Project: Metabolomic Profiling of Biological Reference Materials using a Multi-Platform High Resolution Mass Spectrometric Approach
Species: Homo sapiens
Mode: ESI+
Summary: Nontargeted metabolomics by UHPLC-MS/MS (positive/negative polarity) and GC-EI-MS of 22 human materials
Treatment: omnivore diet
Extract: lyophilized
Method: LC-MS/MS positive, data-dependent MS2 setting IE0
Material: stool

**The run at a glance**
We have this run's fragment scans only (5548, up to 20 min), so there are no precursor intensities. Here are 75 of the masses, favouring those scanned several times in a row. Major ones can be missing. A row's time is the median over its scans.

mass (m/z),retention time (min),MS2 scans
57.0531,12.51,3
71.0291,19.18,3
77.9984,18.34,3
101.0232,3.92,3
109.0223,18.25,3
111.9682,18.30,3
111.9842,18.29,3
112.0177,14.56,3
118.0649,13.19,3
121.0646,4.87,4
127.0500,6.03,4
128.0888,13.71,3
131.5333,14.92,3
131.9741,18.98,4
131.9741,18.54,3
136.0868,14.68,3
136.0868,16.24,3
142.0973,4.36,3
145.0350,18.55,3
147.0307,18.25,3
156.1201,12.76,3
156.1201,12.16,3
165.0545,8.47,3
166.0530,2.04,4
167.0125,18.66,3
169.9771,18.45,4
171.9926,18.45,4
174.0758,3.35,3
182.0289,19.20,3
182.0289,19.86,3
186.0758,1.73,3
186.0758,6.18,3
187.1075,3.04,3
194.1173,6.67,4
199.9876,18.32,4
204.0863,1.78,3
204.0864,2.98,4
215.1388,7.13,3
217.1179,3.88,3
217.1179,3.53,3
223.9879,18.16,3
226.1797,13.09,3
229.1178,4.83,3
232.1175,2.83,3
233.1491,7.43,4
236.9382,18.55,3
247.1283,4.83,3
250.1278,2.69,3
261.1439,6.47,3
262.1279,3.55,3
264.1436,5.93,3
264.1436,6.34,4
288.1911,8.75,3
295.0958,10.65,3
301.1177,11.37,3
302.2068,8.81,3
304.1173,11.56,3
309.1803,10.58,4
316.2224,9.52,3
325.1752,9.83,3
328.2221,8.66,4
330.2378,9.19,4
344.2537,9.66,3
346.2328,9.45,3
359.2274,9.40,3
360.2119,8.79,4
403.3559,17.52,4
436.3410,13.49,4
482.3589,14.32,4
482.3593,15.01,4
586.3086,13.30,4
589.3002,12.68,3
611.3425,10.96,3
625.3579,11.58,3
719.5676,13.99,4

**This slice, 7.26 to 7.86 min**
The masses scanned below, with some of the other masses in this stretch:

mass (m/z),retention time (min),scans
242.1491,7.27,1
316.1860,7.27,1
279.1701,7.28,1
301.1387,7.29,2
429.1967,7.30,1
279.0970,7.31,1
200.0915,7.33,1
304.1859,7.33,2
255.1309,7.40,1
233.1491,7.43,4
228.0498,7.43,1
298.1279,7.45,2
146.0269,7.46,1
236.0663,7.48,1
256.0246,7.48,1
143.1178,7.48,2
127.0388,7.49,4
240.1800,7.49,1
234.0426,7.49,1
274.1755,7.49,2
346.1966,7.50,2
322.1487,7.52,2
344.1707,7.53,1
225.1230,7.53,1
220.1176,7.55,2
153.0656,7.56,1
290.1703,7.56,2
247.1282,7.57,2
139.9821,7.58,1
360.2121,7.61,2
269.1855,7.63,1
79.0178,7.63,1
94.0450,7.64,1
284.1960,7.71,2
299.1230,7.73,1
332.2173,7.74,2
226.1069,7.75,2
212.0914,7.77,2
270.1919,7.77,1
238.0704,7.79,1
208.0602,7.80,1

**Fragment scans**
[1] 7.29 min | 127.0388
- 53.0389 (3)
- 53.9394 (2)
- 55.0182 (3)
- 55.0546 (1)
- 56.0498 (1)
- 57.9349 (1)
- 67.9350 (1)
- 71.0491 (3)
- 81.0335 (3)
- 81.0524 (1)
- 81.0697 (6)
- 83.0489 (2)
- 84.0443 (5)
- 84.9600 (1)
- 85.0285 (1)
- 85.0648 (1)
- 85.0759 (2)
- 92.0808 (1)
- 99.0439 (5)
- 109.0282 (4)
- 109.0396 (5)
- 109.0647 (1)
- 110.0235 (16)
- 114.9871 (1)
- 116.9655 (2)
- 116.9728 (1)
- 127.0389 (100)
Losses from the precursor: H2O to 109.0282, CO to 99.0439, CH2O2 to 81.0335, C2H2O3 to 53.0389. Peaks explained: 109.0282 C6H5O2+, 99.0439 C5H7O2+. Composition C6H7O3+; not identified further.

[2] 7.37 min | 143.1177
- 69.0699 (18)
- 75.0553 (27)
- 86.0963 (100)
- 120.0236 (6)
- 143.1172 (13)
Losses from the precursor: C5H8 to 75.0553. Fragments: 86.0963 C5H12N+, 75.0553 C2H7N2O+, 69.0699 C5H9+. Likely formula C7H14N2O ([M+H]+, ion C7H15N2O+). Confidence 0.85. Class: Carboxylic acids and derivatives.

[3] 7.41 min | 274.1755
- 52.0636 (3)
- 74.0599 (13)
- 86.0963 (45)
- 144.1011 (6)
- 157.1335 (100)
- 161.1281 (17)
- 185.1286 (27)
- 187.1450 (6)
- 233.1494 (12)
Fragments: 185.1286 C9H17N2O2+, 157.1335 C8H17N2O+, 86.0963 C5H12N+. Likely formula C12H23N3O4 ([M+H]+, ion C12H24N3O4+). Confidence 0.94.
Ranked candidates for C12H23N3O4 [M+H]+:
  Ile-Ala-Ala, CCC(C)C(N)C(=O)NC(C)C(=O)NC(C)C(=O)O (13%)
  Leu-Ala-Ala, CC(C)CC(N)C(=O)NC(C)C(=O)NC(C)C(=O)O (7%)
  Ala-Ile-Ala, CCC(C)C(NC(=O)C(C)N)C(=O)NC(C)C(=O)O (5%)
  Ala-Leu-Ala, CC(C)CC(NC(=O)C(C)N)C(=O)NC(C)C(=O)O (3%)
  not listed (72%)

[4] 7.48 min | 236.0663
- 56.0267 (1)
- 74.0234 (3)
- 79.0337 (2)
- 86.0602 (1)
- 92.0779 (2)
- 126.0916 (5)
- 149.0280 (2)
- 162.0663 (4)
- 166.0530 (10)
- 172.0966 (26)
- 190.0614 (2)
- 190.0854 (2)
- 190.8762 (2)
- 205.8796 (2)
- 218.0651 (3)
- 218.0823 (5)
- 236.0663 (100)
Losses from the precursor: C2H2O3 to 162.0663. Best ion formula, uncertain: C10H10N3O4+. This spectrum alone may not be enough to confirm it.

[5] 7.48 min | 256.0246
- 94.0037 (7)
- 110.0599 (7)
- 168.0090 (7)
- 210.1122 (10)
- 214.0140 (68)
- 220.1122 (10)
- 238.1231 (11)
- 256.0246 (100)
Losses from the precursor: C2H2O to 214.0140. Likely formula C8H11NO5S ([M+Na]+, ion C8H11NNaO5S+). Confidence 0.70.
Ranked candidates for C8H11NO5S [M+Na]+:
  Sulbactam, CC1(C)C(C(=O)O)N2C(=O)CC2S1(=O)=O (18%)
  not listed (82%)

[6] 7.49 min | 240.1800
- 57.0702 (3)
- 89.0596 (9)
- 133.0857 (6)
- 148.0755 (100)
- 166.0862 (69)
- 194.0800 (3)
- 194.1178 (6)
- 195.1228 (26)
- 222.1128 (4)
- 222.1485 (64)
Losses from the precursor: C2H7N to 195.1228. Composition C10H26NO5+; not identified further. This scan alone may not settle the call. Some main peaks are unassigned, so the spectrum may be mixed.

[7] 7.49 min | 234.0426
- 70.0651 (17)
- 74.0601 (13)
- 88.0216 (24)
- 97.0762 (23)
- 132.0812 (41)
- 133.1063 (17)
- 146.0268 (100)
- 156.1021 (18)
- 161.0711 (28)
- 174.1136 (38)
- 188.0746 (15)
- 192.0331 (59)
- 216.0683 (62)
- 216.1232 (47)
Elutes with scan 5, and the two masses fit one molecule, C8H11NO5S, as [M+Na]+ there and [M+H]+ here. The ion is then C8H12NO5S+.

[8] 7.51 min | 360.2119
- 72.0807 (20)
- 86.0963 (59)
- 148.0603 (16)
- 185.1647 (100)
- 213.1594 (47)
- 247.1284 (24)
Assigned product ions: 213.1594 C11H21N2O2+, 185.1647 C10H21N2O+, 86.0963 C5H12N+. Likely formula C16H29N3O6 ([M+H]+, ion C16H30N3O6+). Confidence 0.98. Class: Polypeptides.
Ranked candidates for C16H29N3O6 [M+H]+:
  Leu-Val-Glu, CC(C)CC(N)C(=O)NC(C(=O)NC(CCC(=O)O)C(=O)O)C(C)C (18%)
  Ile-Val-Glu, CCC(C)C(N)C(=O)NC(C(=O)NC(CCC(=O)O)C(=O)O)C(C)C (9%)
  Val-Leu-Glu, CC(C)CC(NC(=O)C(N)C(C)C)C(=O)NC(CCC(=O)O)C(=O)O (4%)
  not listed (69%)

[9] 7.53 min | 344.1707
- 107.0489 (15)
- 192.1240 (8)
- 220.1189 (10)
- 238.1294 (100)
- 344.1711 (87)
Fragments with one fitting formula: 107.0489 C7H7O+.

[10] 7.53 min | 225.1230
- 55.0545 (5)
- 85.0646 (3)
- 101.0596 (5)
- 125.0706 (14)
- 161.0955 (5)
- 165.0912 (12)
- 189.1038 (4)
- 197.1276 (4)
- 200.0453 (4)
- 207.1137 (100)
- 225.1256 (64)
Losses from the precursor: H2O to 207.1137. Fragments with one fitting formula: 165.0912 C10H13O2+, 125.0706 C6H9N2O+, 101.0596 C5H9O2+, 55.0545 C4H7+.

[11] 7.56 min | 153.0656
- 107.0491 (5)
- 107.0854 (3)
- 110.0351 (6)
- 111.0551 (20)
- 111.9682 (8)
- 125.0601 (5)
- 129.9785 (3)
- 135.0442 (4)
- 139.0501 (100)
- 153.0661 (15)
Losses from the precursor: C2H2O to 111.0551. Assigned product ions: 139.0501 C6H7N2O2+, 111.0551 C5H7N2O+. [M+H]+ of C7H8N2O2; best candidate, uncertain: methyl 5-aminopyridine-2-carboxylate, COC(=O)c1ccc(N)cn1. Confidence 0.53.
Ranked candidates for C7H8N2O2 [M+H]+:
  methyl 5-aminopyridine-2-carboxylate, COC(=O)c1ccc(N)cn1 (53%)
  not listed (47%)

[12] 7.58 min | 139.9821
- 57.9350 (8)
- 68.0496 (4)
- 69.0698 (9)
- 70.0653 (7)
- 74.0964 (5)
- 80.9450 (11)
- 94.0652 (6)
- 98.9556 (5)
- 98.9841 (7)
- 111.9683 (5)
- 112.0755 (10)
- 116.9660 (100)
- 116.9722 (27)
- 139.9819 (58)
Likely inorganic or metal-containing ion. This scan alone may not settle the call. Confidence 0.78.

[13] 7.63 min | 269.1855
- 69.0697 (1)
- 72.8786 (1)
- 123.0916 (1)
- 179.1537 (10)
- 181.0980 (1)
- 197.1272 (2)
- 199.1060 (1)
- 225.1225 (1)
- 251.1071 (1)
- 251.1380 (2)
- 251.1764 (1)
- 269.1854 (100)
Fragment formulas: 225.1225 C11H17N2O3+, 179.1537 C11H19N2+, 123.0916 C7H11N2+, 69.0697 C5H9+. Best ion formula, uncertain: C14H25N2O3+. Confidence 0.51.

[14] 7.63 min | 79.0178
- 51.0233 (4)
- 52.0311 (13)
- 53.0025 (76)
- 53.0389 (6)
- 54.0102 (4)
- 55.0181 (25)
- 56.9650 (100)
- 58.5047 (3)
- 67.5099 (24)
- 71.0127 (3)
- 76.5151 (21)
Composition C5H3O+; not identified further. Possibly formed in the source.

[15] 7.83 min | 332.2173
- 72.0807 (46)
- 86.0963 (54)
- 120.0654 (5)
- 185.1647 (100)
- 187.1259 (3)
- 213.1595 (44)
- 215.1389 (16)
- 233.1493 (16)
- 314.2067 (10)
Assigned product ions: 185.1647 C10H21N2O+, 86.0963 C5H12N+. Likely formula C15H29N3O5 ([M+H]+, ion C15H30N3O5+). Confidence 0.96.
Ranked candidates for C15H29N3O5 [M+H]+:
  Leu-Val-Thr, CC(C)CC(N)C(=O)NC(C(=O)NC(C(=O)O)C(C)O)C(C)C (9%)
  Ile-Val-Thr, CCC(C)C(N)C(=O)NC(C(=O)NC(C(=O)O)C(C)O)C(C)C (3%)
  not listed (88%)

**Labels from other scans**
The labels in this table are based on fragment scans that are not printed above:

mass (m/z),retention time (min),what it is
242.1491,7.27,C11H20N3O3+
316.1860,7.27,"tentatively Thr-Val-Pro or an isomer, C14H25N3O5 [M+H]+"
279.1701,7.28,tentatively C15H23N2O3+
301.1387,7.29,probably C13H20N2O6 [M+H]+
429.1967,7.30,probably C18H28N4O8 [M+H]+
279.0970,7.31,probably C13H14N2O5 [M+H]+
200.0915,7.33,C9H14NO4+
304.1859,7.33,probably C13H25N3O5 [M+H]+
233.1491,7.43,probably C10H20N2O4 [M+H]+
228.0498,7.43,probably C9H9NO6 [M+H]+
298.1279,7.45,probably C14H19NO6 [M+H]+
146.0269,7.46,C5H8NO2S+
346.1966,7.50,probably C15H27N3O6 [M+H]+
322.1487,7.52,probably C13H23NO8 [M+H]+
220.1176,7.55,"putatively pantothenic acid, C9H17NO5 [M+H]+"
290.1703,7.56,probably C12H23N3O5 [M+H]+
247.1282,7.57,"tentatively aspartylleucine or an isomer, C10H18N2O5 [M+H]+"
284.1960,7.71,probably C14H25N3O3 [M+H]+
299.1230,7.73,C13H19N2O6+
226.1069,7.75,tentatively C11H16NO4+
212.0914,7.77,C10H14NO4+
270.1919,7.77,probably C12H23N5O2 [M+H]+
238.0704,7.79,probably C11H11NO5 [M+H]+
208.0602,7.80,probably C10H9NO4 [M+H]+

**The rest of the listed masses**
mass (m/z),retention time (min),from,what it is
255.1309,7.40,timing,probably [M+Na]+ of the molecule that gives 233.1491 (C10H20N2O4)
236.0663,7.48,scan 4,tentatively C10H10N3O4+
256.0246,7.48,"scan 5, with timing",probably [M+Na]+ of the molecule that gives 234.0426 (C8H11NO5S)
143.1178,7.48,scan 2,probably C7H14N2O [M+H]+
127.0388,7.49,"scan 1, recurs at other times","probably C6H7O3+ (perhaps background, or a peak's tail)"
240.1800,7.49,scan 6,"probably C10H26NO5+ (the spectrum may be mixed), in a PEG-type series, so probably a contaminant"
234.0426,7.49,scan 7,probably C8H11NO5S [M+H]+
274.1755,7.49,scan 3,probably C12H23N3O4 [M+H]+
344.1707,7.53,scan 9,unknown
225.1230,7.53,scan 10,unknown
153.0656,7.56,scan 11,"tentatively methyl 5-aminopyridine-2-carboxylate, C7H8N2O2 [M+H]+"
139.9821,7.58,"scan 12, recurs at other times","probably an inorganic or metal-containing ion (perhaps background, or a peak's tail)"
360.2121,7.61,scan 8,probably C16H29N3O6 [M+H]+
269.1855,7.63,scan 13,tentatively C14H25N2O3+
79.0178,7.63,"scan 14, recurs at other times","probably C5H3O+ (perhaps background, or a peak's tail)"
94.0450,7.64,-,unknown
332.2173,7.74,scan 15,probably C15H29N3O5 [M+H]+

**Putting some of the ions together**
- At 7.43 min, 2 masses probably come from one molecule, C10H20N2O4: 233.1491 [M+H]+ and 255.1309 [M+Na]+.
- At 7.49 min, 2 masses probably come from one molecule, C8H11NO5S: 234.0426 [M+H]+ and 256.0246 [M+Na]+.